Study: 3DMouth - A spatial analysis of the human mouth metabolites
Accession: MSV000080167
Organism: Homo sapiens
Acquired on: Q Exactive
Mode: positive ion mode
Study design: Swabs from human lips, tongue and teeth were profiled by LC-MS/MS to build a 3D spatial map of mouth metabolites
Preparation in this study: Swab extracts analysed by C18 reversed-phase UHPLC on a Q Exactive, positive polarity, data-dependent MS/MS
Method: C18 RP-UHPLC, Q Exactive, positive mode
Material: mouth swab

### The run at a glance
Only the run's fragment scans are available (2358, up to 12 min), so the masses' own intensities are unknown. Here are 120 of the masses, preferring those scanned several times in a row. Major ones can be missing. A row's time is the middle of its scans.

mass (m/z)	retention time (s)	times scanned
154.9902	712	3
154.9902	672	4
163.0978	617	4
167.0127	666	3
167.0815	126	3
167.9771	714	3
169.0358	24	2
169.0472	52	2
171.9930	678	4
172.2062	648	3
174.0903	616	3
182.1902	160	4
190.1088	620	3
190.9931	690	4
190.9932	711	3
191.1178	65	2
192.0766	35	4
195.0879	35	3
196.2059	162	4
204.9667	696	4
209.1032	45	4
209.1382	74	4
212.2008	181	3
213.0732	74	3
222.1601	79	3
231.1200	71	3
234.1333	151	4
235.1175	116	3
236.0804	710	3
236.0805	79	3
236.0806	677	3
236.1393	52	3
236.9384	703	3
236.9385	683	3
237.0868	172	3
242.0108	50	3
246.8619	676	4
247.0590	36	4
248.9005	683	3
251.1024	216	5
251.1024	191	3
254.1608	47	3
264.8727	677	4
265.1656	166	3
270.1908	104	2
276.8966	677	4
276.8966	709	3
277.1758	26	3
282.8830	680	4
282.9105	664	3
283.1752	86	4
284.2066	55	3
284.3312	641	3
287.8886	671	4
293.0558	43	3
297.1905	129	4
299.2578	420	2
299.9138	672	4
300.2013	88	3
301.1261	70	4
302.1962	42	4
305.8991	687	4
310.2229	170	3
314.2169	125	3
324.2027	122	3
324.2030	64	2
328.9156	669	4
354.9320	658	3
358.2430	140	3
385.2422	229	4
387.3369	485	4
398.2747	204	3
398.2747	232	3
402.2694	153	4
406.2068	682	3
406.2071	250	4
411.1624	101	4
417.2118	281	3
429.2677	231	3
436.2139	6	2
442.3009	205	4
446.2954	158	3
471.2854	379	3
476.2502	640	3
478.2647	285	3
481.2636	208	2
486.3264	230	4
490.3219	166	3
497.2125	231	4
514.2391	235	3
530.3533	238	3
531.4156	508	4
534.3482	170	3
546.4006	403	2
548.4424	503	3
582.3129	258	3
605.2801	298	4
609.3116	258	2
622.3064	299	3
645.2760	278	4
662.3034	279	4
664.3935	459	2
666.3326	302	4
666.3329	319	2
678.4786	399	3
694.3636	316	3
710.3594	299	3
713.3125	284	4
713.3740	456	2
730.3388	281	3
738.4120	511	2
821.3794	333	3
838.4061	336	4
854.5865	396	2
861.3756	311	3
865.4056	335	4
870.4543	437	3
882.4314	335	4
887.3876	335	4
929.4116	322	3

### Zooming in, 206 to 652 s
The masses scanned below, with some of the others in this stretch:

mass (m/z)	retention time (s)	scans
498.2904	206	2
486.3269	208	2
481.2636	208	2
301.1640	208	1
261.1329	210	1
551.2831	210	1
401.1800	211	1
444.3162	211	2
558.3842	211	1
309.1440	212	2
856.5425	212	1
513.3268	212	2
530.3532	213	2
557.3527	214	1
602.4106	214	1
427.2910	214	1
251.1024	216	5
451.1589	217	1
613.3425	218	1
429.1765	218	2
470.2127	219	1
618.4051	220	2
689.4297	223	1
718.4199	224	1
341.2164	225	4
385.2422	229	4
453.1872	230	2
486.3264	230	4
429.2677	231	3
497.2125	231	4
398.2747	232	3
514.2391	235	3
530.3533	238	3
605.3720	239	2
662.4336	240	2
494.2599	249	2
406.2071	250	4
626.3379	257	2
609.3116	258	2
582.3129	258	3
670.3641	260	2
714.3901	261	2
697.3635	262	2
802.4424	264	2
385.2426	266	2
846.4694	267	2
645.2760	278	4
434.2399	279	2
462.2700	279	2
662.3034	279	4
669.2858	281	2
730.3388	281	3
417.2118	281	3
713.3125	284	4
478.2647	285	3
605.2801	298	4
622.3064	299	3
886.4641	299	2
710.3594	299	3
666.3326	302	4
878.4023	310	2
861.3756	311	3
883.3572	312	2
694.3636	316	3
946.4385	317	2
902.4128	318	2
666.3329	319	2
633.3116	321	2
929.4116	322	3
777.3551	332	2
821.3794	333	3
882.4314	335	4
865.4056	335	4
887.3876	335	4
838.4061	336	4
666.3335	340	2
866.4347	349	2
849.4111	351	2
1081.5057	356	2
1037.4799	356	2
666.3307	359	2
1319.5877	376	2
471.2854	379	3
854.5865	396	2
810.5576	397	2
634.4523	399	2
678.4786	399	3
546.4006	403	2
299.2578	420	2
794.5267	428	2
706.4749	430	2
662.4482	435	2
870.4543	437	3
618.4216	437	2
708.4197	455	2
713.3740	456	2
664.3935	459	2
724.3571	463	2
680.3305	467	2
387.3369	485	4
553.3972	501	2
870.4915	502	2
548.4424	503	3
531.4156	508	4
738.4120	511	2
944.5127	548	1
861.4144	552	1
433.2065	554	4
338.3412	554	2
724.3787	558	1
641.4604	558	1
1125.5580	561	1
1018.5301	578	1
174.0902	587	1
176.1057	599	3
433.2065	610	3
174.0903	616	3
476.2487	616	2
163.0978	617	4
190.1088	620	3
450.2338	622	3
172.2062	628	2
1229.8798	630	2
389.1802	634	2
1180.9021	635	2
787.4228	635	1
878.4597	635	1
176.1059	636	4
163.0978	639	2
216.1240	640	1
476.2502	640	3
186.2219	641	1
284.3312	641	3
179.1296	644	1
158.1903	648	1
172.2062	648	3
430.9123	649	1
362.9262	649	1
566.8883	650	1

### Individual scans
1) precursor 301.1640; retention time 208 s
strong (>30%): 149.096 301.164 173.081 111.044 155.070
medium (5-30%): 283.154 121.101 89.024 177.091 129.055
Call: Ion formula probably C15H25O6+.
Peak assignments:
  301.164 = C15H25O6+ (precursor)
  283.154 = C15H23O5+ (H2O lost)
  149.096 = C10H13O+ (C5H12O5 lost)
  129.055 = C6H9O3+ (C9H16O3 lost)
  121.101 = C9H13+ (C6H12O6 lost)
  111.044 = C6H7O2+ (C9H18O4 lost)
  89.024 = C3H5O3+

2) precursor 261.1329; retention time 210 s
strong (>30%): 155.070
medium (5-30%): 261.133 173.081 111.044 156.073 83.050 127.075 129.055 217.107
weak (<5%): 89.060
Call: Ion formula probably C12H21O6+. May be an in-source fragment.
Peak assignments:
  261.133 = C12H21O6+ (precursor)
  217.107 = C10H17O5+ (C2H4O lost)
  129.055 = C6H9O3+ (C6H12O3 lost)
  127.075 = C7H11O2+ (C5H10O4 lost)
  111.044 = C6H7O2+ (C6H14O4 lost)
  89.060 = C4H9O2+ (C8H12O4 lost)
  83.050 = C5H7O+ (C7H14O5 lost)

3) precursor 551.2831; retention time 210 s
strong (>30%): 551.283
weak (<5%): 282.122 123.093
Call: Ion C24H48KO11+, likely [M+K]+ of C24H48O11; structure open. Another ion of the same compound would help confirm this.

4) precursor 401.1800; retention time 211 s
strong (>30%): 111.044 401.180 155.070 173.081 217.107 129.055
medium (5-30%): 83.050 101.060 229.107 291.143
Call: Probably not a sample metabolite as such: magnesium adduct ion, MgC13H33N2O8S+.

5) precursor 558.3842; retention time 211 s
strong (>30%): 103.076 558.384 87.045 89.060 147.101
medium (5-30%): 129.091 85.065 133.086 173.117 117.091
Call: Ion C26H56NO11+, likely [M+NH4]+ of C26H52O11; structure open. A better scan would help confirm this.
Peak assignments:
  558.384 = C26H56NO11+ (precursor)
  173.117 = C9H17O3+
  147.101 = C7H15O3+
  129.091 = C7H13O2+
  117.091 = C6H13O2+
  103.076 = C5H11O2+
  89.060 = C4H9O2+
  87.045 = C4H7O2+
  85.065 = C5H9O+
Possible structures (probability):
  0.06 COCCOCCOCCOCCOCCOCCOCCOCCOCCCCC(=O)OC(C)(C)C as [M+NH4]+ (in silico)
  0.05 CCCNCCOCCOCCOCCOCCOCCOCCOCCOCCOCCOCCOC as [M+H]+
  0.89 something else

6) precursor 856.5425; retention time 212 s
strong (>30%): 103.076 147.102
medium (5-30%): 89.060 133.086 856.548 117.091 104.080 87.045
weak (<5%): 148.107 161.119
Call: Tentatively COCCOCCOCCOCCOCCOCCOCCOCCOCCOCCOCCOCCOCCOCCOCCOCCOCCOCCOC (C38H78O19, [M+NH4]+). Likely class: Organooxygen compounds.
Peak assignments:
  856.548 = C38H82NO19+ (precursor)
  147.102 = C7H15O3+
  117.091 = C6H13O2+
  103.076 = C5H11O2+
  89.060 = C4H9O2+
  87.045 = C4H7O2+
Possible structures for C38H78O19 [M+NH4]+ (probability):
  0.66 COCCOCCOCCOCCOCCOCCOCCOCCOCCOCCOCCOCCOCCOCCOCCOCCOCCOCCOC
  0.34 something else

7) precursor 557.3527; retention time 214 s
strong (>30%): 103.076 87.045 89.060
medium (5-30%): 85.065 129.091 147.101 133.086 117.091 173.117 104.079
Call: Tentatively C=CCOCCOCCOCCOCCOCCOCCOCCOCCOCCOCCOCCOC (C26H52O12, [M+H]+). Likely class: Organooxygen compounds.
Peak assignments:
  173.117 = C9H17O3+
  147.101 = C7H15O3+
  129.091 = C7H13O2+
  117.091 = C6H13O2+
  103.076 = C5H11O2+
  89.060 = C4H9O2+
  87.045 = C4H7O2+
  85.065 = C5H9O+
Possible structures for C26H52O12 [M+H]+ (probability):
  0.61 C=CCOCCOCCOCCOCCOCCOCCOCCOCCOCCOCCOCCOC
  0.06 COCCOCCOCCOCCOCCOCCOCCOCCOCCOCCOC1CCCCO1
  0.03 C=COCCCOCCOCCOCCOCCOCCOCCOCCOCCOCCOCCOC
  0.30 something else

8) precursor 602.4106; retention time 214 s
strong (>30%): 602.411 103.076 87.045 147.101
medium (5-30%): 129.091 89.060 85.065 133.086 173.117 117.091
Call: Ion formula probably C28H60NO12+.
Peak assignments:
  602.411 = C28H60NO12+ (precursor)
  173.117 = C9H17O3+
  147.101 = C7H15O3+
  129.091 = C7H13O2+
  117.091 = C6H13O2+
  103.076 = C5H11O2+
  89.060 = C4H9O2+
  87.045 = C4H7O2+
  85.065 = C5H9O+
Possible structures for C28H56O12 [M+NH4]+ (probability):
  0.11 C=CCOCCOCCOCCOCCOCCOCCOCCOCCOCCOCCOCCOC(C)C
  0.89 something else

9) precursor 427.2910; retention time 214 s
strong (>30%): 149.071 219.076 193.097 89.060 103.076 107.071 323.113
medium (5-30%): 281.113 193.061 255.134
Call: Ion formula probably C20H43O9+. Some main peaks are unassigned, so the spectrum may be mixed.

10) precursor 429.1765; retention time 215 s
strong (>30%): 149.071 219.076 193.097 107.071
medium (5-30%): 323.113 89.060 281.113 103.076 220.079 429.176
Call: Ion formula probably C21H25N4O6+.
Peak assignments:
  429.176 = C21H25N4O6+ (precursor)
  323.113 = C17H15N4O3+ (C4H10O3 lost)
  281.113 = C13H17N2O5+ (C8H8N2O lost)
  219.076 = C11H11N2O3+
  193.097 = C10H13N2O2+
  149.071 = C8H9N2O+
  107.071 = C4H11O3+
  103.076 = C5H11O2+
Possible structures for C21H24N4O6 [M+H]+ (probability):
  0.14 Cc1ccc(NC(=O)Nc2ccc(C)c(NC(=O)OCCOCCO)c2)cc1N=C=O (in silico)
  0.86 something else

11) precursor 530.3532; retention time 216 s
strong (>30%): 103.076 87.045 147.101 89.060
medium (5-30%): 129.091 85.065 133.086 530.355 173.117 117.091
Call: Comes out with scan 3, and the two masses fit one molecule, C24H48O11, as [M+K]+ there and [M+NH4]+ here. Tentatively C=CCOCCOCCOCCOCCOCCOCCOCCOCCOCCOCCOC (C24H48O11, [M+NH4]+). Likely class: Organooxygen compounds.
Peak assignments:
  530.355 = C24H52NO11+ (precursor)
  173.117 = C9H17O3+
  147.101 = C7H15O3+
  129.091 = C7H13O2+
  117.091 = C6H13O2+
  103.076 = C5H11O2+
  89.060 = C4H9O2+
  87.045 = C4H7O2+
  85.065 = C5H9O+
Possible structures for C24H48O11 [M+NH4]+ (probability):
  0.53 C=CCOCCOCCOCCOCCOCCOCCOCCOCCOCCOCCOC
  0.03 C=COCCCOCCOCCOCCOCCOCCOCCOCCOCCOCCOC
  0.44 something else

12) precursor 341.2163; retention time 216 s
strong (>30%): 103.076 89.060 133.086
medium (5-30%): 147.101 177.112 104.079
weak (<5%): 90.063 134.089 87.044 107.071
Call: Tentatively COCCOCCOCCOCCOCCOCCOCCO or a related isomer (C15H32O8, [M+H]+). Likely class: Organooxygen compounds.
Peak assignments:
  177.112 = C8H17O4+ (C7H16O4 lost)
  147.101 = C7H15O3+ (C8H18O5 lost)
  103.076 = C5H11O2+
  89.060 = C4H9O2+
Possible structures for C15H32O8 [M+H]+ (probability):
  0.50 COCCOCCOCCOCCOCCOCCOCCO
  0.50 something else

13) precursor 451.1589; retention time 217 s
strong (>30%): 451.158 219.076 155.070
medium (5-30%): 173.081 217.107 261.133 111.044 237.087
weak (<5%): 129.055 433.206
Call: Formula candidates: C17H27N2O12+, score 0.11.

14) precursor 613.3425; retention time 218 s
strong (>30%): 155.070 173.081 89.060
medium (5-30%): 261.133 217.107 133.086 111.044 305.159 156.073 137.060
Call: Ion C28H53O14+, likely [M+H]+ of C28H52O14; structure open.
Peak assignments:
  305.159 = C14H25O7+
  261.133 = C12H21O6+
  217.107 = C10H17O5+
  137.060 = C8H9O2+
  111.044 = C6H7O2+
  89.060 = C4H9O2+

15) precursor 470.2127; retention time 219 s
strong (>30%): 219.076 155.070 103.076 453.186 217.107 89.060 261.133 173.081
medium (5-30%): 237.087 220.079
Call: Precursor loses NH3 to 453.186. Fragments with one fitting formula: 89.060 C4H9O2+. Formula candidates: C25H32N3O4S+, score 0.30.

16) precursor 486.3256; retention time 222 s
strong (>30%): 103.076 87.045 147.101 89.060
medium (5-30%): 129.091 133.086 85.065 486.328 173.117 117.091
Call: Tentatively C=CCOCCOCCOCCOCCOCCOCCOCCOCCOCCOC (C22H44O10, [M+NH4]+).
Peak assignments:
  486.328 = C22H48NO10+ (precursor)
  173.117 = C9H17O3+
  147.101 = C7H15O3+
  129.091 = C7H13O2+
  117.091 = C6H13O2+
  103.076 = C5H11O2+
  89.060 = C4H9O2+
  87.045 = C4H7O2+
  85.065 = C5H9O+
Possible structures for C22H44O10 [M+NH4]+ (probability):
  0.61 C=CCOCCOCCOCCOCCOCCOCCOCCOCCOCCOC
  0.39 something else

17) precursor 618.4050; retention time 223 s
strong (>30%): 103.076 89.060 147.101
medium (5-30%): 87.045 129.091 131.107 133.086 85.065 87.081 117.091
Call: Tentatively C=CCOCCOCCOCCOCCOCCOCCOCCOCCOCCOCCOCCOCCOC (C28H56O13, [M+NH4]+). Likely class: Organooxygen compounds.
Peak assignments:
  147.101 = C7H15O3+
  131.107 = C7H15O2+
  129.091 = C7H13O2+
  117.091 = C6H13O2+
  103.076 = C5H11O2+
  89.060 = C4H9O2+
  87.081 = C5H11O+
  87.045 = C4H7O2+
  85.065 = C5H9O+
Possible structures for C28H56O13 [M+NH4]+ (probability):
  0.57 C=CCOCCOCCOCCOCCOCCOCCOCCOCCOCCOCCOCCOCCOC
  0.05 COCCOCCOCCOCCOCCOCCOCCOCCOCCOCCOCCOC1CCCCO1
  0.03 C=COCCCOCCOCCOCCOCCOCCOCCOCCOCCOCCOCCOCCOC
  0.35 something else

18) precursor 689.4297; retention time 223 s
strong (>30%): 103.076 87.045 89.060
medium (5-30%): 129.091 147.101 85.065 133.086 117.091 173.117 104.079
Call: Ion formula probably C32H65O15+.
Peak assignments:
  173.117 = C9H17O3+
  147.101 = C7H15O3+
  129.091 = C7H13O2+
  117.091 = C6H13O2+
  103.076 = C5H11O2+
  89.060 = C4H9O2+
  87.045 = C4H7O2+
  85.065 = C5H9O+

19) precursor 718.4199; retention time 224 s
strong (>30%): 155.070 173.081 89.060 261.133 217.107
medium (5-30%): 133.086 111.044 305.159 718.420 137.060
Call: Ion C32H64NO16+, likely [M+NH4]+ of C32H60O16; structure open.
Peak assignments:
  718.420 = C32H64NO16+ (precursor)
  305.159 = C14H25O7+
  261.133 = C12H21O6+
  217.107 = C10H17O5+
  137.060 = C8H9O2+
  111.044 = C6H7O2+
  89.060 = C4H9O2+

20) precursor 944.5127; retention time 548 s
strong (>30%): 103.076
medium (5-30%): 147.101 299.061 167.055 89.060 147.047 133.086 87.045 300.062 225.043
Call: Fragments with one fitting formula: 89.060 C4H9O2+, 87.045 C4H7O2+.

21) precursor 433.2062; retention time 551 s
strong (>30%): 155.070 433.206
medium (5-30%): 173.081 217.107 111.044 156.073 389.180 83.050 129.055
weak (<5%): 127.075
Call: Tentatively 1,4,7,14,17,20-hexaoxacyclohexacosane-8,13,21,26-tetrone, O=C1CCCCC(=O)OCCOCCOC(=O)CCCCC(=O)OCCOCCO1 (C20H32O10, [M+H]+).
Peak assignments:
  433.206 = C20H33O10+ (precursor)
  389.180 = C18H29O9+ (C2H4O lost)
  217.107 = C10H17O5+
  129.055 = C6H9O3+
  127.075 = C7H11O2+
  111.044 = C6H7O2+
  83.050 = C5H7O+
Possible structures for C20H32O10 [M+H]+ (probability):
  0.67 1,4,7,14,17,20-hexaoxacyclohexacosane-8,13,21,26-tetrone, O=C1CCCCC(=O)OCCOCCOC(=O)CCCCC(=O)OCCOCCO1
  0.33 something else

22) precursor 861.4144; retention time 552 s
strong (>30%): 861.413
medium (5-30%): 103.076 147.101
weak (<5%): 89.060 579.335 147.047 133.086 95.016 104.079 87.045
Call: Fragments with one fitting formula: 89.060 C4H9O2+, 87.045 C4H7O2+.

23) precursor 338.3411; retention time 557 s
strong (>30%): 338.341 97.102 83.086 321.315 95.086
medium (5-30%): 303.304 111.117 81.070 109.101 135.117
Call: Ion C22H44NO+, likely [M+H]+ of C22H43NO; structure open. Likely class: Fatty Acyls.
Peak assignments:
  338.341 = C22H44NO+ (precursor)
  321.315 = C22H41O+ (NH3 lost)
  303.304 = C22H39+ (H2O + NH3 lost)
  135.117 = C10H15+
  111.117 = C8H15+
  109.101 = C8H13+
  97.102 = C7H13+
  95.086 = C7H11+
  83.086 = C6H11+
  81.070 = C6H9+

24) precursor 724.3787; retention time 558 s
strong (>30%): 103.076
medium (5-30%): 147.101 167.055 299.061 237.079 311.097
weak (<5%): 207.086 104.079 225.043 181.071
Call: Formula candidates: C33H58NO16+, score 0.13.

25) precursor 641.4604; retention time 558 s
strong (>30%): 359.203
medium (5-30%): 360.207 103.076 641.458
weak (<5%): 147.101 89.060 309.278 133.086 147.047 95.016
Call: Ion formula probably C34H66NaO9+.
Peak assignments:
  641.458 = C34H66NaO9+ (precursor)
  147.101 = C7H15O3+
  103.076 = C5H11O2+

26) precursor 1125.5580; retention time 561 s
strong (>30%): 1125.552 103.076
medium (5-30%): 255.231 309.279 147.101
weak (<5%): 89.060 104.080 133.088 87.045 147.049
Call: Fragments with one fitting formula: 89.060 C4H9O2+, 87.045 C4H7O2+.

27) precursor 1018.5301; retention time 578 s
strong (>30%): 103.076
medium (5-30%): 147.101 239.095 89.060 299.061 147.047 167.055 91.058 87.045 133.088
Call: Fragments with one fitting formula: 89.060 C4H9O2+, 87.045 C4H7O2+.

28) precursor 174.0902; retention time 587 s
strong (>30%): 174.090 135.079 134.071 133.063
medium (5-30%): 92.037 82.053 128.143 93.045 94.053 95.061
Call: Unassigned.

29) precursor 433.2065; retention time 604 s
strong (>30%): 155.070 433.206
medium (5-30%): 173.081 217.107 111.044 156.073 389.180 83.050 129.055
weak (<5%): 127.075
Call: Tentatively 1,4,7,14,17,20-hexaoxacyclohexacosane-8,13,21,26-tetrone, O=C1CCCCC(=O)OCCOCCOC(=O)CCCCC(=O)OCCOCCO1 (C20H32O10, [M+H]+). Likely class: Carboxylic acids and derivatives.
Peak assignments:
  433.206 = C20H33O10+ (precursor)
  389.180 = C18H29O9+ (C2H4O lost)
  217.107 = C10H17O5+
  129.055 = C6H9O3+
  127.075 = C7H11O2+
  111.044 = C6H7O2+
  83.050 = C5H7O+
Possible structures for C20H32O10 [M+H]+ (probability):
  0.67 1,4,7,14,17,20-hexaoxacyclohexacosane-8,13,21,26-tetrone, O=C1CCCCC(=O)OCCOCCOC(=O)CCCCC(=O)OCCOCCO1
  0.33 something else

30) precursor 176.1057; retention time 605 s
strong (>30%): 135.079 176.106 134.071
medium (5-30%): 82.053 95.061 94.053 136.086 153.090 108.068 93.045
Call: Formula candidates: C11H14NO+, score 0.45.

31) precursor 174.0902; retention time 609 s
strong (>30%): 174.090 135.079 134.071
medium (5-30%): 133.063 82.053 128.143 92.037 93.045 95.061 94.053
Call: No confident match or formula.

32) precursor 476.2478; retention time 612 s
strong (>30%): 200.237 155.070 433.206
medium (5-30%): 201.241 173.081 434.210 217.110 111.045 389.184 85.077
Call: Fragments with one fitting formula: 85.077 C4H9N2+. Formula candidates: C26H38NO5S+, score 0.20.

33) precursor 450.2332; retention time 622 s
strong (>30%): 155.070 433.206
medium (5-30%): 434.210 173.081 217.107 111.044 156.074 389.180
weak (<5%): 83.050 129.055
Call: [M+NH4]+ of C20H32O10, probably 1,4,7,14,17,20-hexaoxacyclohexacosane-8,13,21,26-tetrone, O=C1CCCCC(=O)OCCOCCOC(=O)CCCCC(=O)OCCOCCO1. Likely class: Carboxylic acids and derivatives.
Peak assignments:
  433.206 = C20H33O10+ (NH3 lost)
  389.180 = C18H29O9+ (C2H7NO lost)
  217.107 = C10H17O5+
  129.055 = C6H9O3+
  111.044 = C6H7O2+
  83.050 = C5H7O+
Possible structures for C20H32O10 [M+NH4]+ (probability):
  0.74 1,4,7,14,17,20-hexaoxacyclohexacosane-8,13,21,26-tetrone, O=C1CCCCC(=O)OCCOCCOC(=O)CCCCC(=O)OCCOCCO1
  0.26 something else

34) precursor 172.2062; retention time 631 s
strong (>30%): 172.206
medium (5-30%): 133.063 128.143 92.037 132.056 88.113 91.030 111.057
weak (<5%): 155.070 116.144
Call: Ion formula probably C11H26N+. The call may need more than this one scan.

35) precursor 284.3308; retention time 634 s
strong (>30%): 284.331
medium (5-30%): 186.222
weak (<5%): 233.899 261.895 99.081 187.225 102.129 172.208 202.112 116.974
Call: Ion formula probably C19H42N+. A better scan would help confirm this.
Peak assignments:
  284.331 = C19H42N+ (precursor)
  186.222 = C12H28N+ (C7H14 lost)
  172.208 = C11H26N+ (C8H16 lost)
  102.129 = C6H16N+ (C13H26 lost)

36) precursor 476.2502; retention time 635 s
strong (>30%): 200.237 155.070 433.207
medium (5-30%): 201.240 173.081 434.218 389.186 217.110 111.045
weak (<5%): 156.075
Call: Formula candidates: C22H38NO10+, score 0.31.

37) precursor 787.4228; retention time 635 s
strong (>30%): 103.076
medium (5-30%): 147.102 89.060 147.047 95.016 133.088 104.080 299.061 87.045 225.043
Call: Fragments with one fitting formula: 89.060 C4H9O2+, 87.045 C4H7O2+.

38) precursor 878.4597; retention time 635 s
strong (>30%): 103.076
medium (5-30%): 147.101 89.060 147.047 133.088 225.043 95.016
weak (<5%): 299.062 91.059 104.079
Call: Ion formula probably C38H72NO21+.
Peak assignments:
  299.062 = C9H15O11+
  147.101 = C7H15O3+
  103.076 = C5H11O2+
  89.060 = C4H9O2+

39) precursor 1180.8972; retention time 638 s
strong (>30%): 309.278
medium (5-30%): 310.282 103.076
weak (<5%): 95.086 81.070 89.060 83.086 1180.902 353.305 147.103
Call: Ion formula probably C64H126NO17+.
Peak assignments:
  1180.902 = C64H126NO17+ (precursor)
  309.278 = C20H37O2+
  103.076 = C5H11O2+
Possible structures for C64H122O17 [M+NH4]+ (probability):
  0.17 CCCCCCCCC=CCCCCCCCC(=O)OCCOCCOCCOCCOCCOCCOCCOCCOCCOCCOCCOCCOCCOCCOC(=O)CCCCCCCC=CCCCCCCCC (in silico)
  0.83 something else

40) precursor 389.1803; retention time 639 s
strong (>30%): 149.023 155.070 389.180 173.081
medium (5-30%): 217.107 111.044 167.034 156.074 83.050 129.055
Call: Tentatively 1,4,7,14,17-pentaoxacyclotricosane-8,13,18,23-tetrone, O=C1CCCCC(=O)OCCOC(=O)CCCCC(=O)OCCOCCO1 (C18H28O9, [M+H]+).
Peak assignments:
  389.180 = C18H29O9+ (precursor)
  217.107 = C10H17O5+ (C8H12O4 lost)
  167.034 = C8H7O4+
  149.023 = C8H5O3+
  129.055 = C6H9O3+
  111.044 = C6H7O2+
  83.050 = C5H7O+
Possible structures for C18H28O9 [M+H]+ (probability):
  0.65 1,4,7,14,17-pentaoxacyclotricosane-8,13,18,23-tetrone, O=C1CCCCC(=O)OCCOC(=O)CCCCC(=O)OCCOCCO1
  0.35 something else

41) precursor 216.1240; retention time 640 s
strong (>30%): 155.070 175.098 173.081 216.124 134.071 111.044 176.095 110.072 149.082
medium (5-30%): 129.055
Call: Ion formula probably C9H15N5Na+. Another ion of the same compound would help confirm this.
Peak assignments:
  216.124 = C9H15N5Na+ (precursor)
  149.082 = C7H9N4+ (C2H6NNa lost)
  134.071 = C7H8N3+ (C2H7N2Na lost)
  110.072 = C5H8N3+ (C4H7N2Na lost)

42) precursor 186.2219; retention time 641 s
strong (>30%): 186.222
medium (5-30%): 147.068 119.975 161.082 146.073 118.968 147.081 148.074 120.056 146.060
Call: Ion formula probably C12H28N+. May be an in-source fragment.

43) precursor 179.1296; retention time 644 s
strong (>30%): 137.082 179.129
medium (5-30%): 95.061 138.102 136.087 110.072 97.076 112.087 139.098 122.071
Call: Composition C9H15N4+; not identified further. A better scan would help confirm this.
Peak assignments:
  179.129 = C9H15N4+ (precursor)
  139.098 = C6H11N4+ (C3H4 lost)
  138.102 = C7H12N3+ (C2H3N lost)
  137.082 = C6H9N4+ (C3H6 lost)
  136.087 = C7H10N3+ (C2H5N lost)
  122.071 = C6H8N3+ (C3H7N lost)
  112.087 = C5H10N3+ (C4H5N lost)
  110.072 = C5H8N3+ (C4H7N lost)
  97.076 = C5H9N2+ (C4H6N2 lost)
  95.061 = C5H7N2+ (C4H8N2 lost)

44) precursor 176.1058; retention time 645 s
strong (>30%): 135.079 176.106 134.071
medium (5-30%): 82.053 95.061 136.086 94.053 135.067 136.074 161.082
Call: Ion formula probably C11H14NO+. A better scan would help confirm this.
Peak assignments:
  176.106 = C11H14NO+ (precursor)
  135.079 = C9H11O+ (C2H3N lost)

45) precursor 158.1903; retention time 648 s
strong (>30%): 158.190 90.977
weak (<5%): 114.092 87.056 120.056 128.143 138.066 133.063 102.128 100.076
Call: Likely inorganic or metal-containing ion. A better scan would help confirm this.

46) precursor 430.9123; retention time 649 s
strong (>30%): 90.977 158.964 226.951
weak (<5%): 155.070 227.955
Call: Likely salt cluster ion.

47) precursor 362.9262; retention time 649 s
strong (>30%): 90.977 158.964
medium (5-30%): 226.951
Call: Likely salt cluster ion.

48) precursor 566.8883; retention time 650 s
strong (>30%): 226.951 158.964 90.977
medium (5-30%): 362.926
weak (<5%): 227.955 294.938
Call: Likely salt cluster ion.

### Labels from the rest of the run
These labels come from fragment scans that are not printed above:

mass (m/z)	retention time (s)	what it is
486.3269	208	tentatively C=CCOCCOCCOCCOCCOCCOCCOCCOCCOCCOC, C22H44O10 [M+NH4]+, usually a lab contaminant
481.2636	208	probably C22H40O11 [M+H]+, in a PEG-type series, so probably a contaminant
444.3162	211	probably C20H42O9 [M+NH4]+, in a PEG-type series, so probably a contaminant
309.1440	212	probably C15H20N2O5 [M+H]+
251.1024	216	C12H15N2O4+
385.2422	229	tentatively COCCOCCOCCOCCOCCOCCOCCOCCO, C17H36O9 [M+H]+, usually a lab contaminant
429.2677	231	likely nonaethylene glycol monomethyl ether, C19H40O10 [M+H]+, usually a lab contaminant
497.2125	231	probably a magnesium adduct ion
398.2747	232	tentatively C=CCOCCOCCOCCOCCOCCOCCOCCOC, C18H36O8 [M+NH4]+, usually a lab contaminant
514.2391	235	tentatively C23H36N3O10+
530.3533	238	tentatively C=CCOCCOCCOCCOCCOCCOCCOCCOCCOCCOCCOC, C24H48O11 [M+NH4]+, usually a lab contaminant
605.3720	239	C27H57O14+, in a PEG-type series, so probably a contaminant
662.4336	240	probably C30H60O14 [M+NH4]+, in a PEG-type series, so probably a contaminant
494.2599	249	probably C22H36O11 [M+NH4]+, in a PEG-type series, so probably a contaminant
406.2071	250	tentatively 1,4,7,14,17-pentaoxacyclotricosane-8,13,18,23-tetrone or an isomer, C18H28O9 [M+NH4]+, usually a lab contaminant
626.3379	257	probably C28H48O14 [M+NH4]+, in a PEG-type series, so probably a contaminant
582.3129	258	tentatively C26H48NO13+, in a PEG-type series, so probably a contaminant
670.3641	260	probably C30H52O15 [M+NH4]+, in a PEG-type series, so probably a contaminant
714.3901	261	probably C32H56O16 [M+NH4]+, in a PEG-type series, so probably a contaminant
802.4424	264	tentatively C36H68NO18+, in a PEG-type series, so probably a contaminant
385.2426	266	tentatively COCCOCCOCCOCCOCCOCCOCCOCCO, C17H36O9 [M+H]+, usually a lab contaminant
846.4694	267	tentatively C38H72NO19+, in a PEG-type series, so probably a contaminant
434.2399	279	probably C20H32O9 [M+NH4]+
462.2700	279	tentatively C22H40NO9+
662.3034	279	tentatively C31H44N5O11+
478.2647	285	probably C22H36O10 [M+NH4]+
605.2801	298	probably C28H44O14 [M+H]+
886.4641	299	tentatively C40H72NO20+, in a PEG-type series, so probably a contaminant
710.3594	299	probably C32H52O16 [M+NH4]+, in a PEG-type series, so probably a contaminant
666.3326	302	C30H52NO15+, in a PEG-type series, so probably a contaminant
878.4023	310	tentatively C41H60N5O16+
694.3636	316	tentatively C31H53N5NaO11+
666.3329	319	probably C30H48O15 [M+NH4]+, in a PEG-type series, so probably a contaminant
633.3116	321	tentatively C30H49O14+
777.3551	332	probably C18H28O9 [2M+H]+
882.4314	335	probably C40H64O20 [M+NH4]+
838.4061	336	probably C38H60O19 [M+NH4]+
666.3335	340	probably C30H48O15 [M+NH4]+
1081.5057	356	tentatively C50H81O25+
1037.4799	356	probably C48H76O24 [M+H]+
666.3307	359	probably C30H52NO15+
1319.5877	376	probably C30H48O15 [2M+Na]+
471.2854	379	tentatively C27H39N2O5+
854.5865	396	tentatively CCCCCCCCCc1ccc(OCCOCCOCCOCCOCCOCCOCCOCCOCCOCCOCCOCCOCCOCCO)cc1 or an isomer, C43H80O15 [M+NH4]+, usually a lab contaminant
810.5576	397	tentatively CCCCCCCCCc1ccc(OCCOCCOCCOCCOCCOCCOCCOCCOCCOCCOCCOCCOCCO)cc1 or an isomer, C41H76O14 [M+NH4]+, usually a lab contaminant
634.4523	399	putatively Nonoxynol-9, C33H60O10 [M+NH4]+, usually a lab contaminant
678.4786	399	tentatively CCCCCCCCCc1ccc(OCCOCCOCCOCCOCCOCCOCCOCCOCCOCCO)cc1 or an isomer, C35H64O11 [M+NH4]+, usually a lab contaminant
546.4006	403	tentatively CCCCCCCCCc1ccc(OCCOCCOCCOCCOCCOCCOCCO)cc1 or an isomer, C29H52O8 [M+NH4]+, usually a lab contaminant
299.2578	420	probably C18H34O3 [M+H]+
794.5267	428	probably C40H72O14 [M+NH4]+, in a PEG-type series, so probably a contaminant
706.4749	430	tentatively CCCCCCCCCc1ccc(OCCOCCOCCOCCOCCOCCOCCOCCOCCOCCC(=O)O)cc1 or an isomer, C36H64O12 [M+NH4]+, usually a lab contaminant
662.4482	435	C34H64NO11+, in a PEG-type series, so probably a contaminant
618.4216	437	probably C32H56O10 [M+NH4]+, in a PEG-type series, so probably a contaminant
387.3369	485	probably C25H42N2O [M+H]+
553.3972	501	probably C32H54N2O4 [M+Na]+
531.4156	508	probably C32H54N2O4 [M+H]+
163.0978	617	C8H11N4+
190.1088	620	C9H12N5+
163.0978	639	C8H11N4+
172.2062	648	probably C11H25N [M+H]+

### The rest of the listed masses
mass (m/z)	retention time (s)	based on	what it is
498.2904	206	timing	probably [M+NH4]+ of the molecule that gives 481.2636 (C22H40O11), in a PEG-type series, so probably a contaminant
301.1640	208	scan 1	tentatively C15H25O6+
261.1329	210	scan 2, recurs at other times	tentatively C12H21O6+ (perhaps background, or a peak's tail)
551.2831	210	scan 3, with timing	probably [M+K]+ of the molecule that gives 530.3532 (tentatively C=CCOCCOCCOCCOCCOCCOCCOCCOCCOCCOCCOC), usually a lab contaminant
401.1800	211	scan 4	probably a magnesium adduct ion
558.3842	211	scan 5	probably C26H52O11 [M+NH4]+, in a PEG-type series, so probably a contaminant
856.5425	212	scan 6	tentatively COCCOCCOCCOCCOCCOCCOCCOCCOCCOCCOCCOCCOCCOCCOCCOCCOCCOCCOC, C38H78O19 [M+NH4]+, usually a lab contaminant
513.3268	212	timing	probably [M+H]+ of the molecule that gives 530.3532 (tentatively C=CCOCCOCCOCCOCCOCCOCCOCCOCCOCCOCCOC), usually a lab contaminant
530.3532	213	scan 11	tentatively C=CCOCCOCCOCCOCCOCCOCCOCCOCCOCCOCCOC, C24H48O11 [M+NH4]+, usually a lab contaminant
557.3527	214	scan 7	tentatively C=CCOCCOCCOCCOCCOCCOCCOCCOCCOCCOCCOCCOC, C26H52O12 [M+H]+, usually a lab contaminant
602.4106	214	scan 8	tentatively C28H60NO12+, in a PEG-type series, so probably a contaminant
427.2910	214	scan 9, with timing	probably [M+H]+ of the molecule that gives 444.3162 (C20H42O9), in a PEG-type series, so probably a contaminant
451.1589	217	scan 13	unassigned
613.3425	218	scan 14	probably C28H52O14 [M+H]+, in a PEG-type series, so probably a contaminant
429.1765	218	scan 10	tentatively C21H25N4O6+
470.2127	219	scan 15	unassigned
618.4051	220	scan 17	tentatively C=CCOCCOCCOCCOCCOCCOCCOCCOCCOCCOCCOCCOCCOC, C28H56O13 [M+NH4]+, usually a lab contaminant
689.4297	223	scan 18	tentatively C32H65O15+, in a PEG-type series, so probably a contaminant
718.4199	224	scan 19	probably C32H60O16 [M+NH4]+, in a PEG-type series, so probably a contaminant
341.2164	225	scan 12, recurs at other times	tentatively COCCOCCOCCOCCOCCOCCOCCO or an isomer, C15H32O8 [M+H]+, usually a lab contaminant (perhaps background, or a peak's tail)
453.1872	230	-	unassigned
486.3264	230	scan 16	tentatively C=CCOCCOCCOCCOCCOCCOCCOCCOCCOCCOC, C22H44O10 [M+NH4]+, usually a lab contaminant
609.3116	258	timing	probably [M+H]+ of the molecule that gives 626.3379 (C28H48O14), in a PEG-type series, so probably a contaminant
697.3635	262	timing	probably [M+H]+ of the molecule that gives 714.3901 (C32H56O16), in a PEG-type series, so probably a contaminant
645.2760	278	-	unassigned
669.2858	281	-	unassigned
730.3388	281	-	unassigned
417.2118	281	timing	probably [M+H]+ of the molecule that gives 434.2399 (C20H32O9)
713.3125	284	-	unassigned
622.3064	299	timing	probably [M+NH4]+ of the molecule that gives 605.2801 (C28H44O14)
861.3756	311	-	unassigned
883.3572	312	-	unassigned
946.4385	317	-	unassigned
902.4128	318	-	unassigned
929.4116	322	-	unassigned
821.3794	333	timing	probably [M+H]+ of the molecule that gives 838.4061 (C38H60O19)
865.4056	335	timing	probably [M+H]+ of the molecule that gives 882.4314 (C40H64O20)
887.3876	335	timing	probably [M+Na]+ of the molecule that gives 882.4314 (C40H64O20)
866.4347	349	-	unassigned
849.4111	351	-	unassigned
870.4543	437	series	probably a PEG-type polymer or detergent, in a series 44.026 Da apart in neutral mass
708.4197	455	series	probably a PEG-type polymer or detergent, in a series 44.026 Da apart in neutral mass
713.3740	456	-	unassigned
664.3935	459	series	probably a PEG-type polymer or detergent, in a series 44.026 Da apart in neutral mass
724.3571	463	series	probably a PEG-type polymer or detergent, in a series 44.026 Da apart in neutral mass
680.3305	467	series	probably a PEG-type polymer or detergent, in a series 44.026 Da apart in neutral mass
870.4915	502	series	probably a PEG-type polymer or detergent, in a series 44.026 Da apart in neutral mass
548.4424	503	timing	probably [M+NH4]+ of the molecule that gives 531.4156 (C32H54N2O4)
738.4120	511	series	probably a PEG-type polymer or detergent, in a series 44.026 Da apart in neutral mass
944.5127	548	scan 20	unassigned
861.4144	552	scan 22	unassigned
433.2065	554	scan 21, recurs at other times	tentatively 1,4,7,14,17,20-hexaoxacyclohexacosane-8,13,21,26-tetrone, C20H32O10 [M+H]+, usually a lab contaminant (perhaps background, or a peak's tail)
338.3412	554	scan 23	probably C22H43NO [M+H]+
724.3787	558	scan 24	unassigned
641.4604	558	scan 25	tentatively C34H66NaO9+
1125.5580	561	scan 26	unassigned
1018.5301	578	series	probably a PEG-type polymer or detergent, in a series 44.026 Da apart in neutral mass
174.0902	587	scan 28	unassigned
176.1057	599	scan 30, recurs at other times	unassigned (perhaps background, or a peak's tail)
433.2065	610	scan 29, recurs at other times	tentatively 1,4,7,14,17,20-hexaoxacyclohexacosane-8,13,21,26-tetrone, C20H32O10 [M+H]+, usually a lab contaminant (perhaps background, or a peak's tail)
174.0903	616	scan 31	unassigned
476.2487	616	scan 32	unassigned
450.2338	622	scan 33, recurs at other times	likely 1,4,7,14,17,20-hexaoxacyclohexacosane-8,13,21,26-tetrone, C20H32O10 [M+NH4]+, usually a lab contaminant (perhaps background, or a peak's tail)
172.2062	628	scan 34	tentatively C11H26N+
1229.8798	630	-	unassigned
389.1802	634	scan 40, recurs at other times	tentatively 1,4,7,14,17-pentaoxacyclotricosane-8,13,18,23-tetrone, C18H28O9 [M+H]+, usually a lab contaminant (perhaps background, or a peak's tail)
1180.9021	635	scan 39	tentatively C64H126NO17+
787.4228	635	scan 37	unassigned
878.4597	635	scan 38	tentatively C38H72NO21+
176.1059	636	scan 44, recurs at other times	tentatively C11H14NO+ (perhaps background, or a peak's tail)
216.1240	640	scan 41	tentatively C9H15N5Na+
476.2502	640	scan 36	unassigned
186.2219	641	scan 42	tentatively C12H28N+
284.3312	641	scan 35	tentatively C19H42N+
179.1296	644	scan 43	probably C9H15N4+
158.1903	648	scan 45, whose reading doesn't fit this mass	unassigned
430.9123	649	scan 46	probably a salt cluster ion
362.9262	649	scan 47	probably a salt cluster ion
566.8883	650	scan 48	probably a salt cluster ion

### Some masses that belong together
- At 208 s, 2 masses probably come from one molecule, C22H40O11, in a PEG-type series, so probably a contaminant: 481.2636 [M+H]+ and 498.2904 [M+NH4]+.
- At 211 s, 2 masses probably come from one molecule, C20H42O9, in a PEG-type series, so probably a contaminant: 444.3162 [M+NH4]+ and 427.2910 [M+H]+.
- At 213 s, 3 masses probably come from one molecule, tentatively C=CCOCCOCCOCCOCCOCCOCCOCCOCCOCCOCCOC (C24H48O11), usually a lab contaminant: 530.3532 [M+NH4]+, 513.3268 [M+H]+ and 551.2831 [M+K]+.
- At 257 s, 2 masses probably come from one molecule, C28H48O14, in a PEG-type series, so probably a contaminant: 626.3379 [M+NH4]+ and 609.3116 [M+H]+.
- At 261 s, 2 masses probably come from one molecule, C32H56O16, in a PEG-type series, so probably a contaminant: 714.3901 [M+NH4]+ and 697.3635 [M+H]+.
- At 279 s, 2 masses probably come from one molecule, C20H32O9: 434.2399 [M+NH4]+ and 417.2118 [M+H]+.
- At 298 s, 2 masses probably come from one molecule, C28H44O14: 605.2801 [M+H]+ and 622.3064 [M+NH4]+.
- At 335 s, 3 masses probably come from one molecule, C40H64O20: 882.4314 [M+NH4]+, 865.4056 [M+H]+ and 887.3876 [M+Na]+.
- At 336 s, 2 masses probably come from one molecule, C38H60O19: 838.4061 [M+NH4]+ and 821.3794 [M+H]+.
- At 508 s, 2 masses probably come from one molecule, C32H54N2O4: 531.4156 [M+H]+ and 548.4424 [M+NH4]+.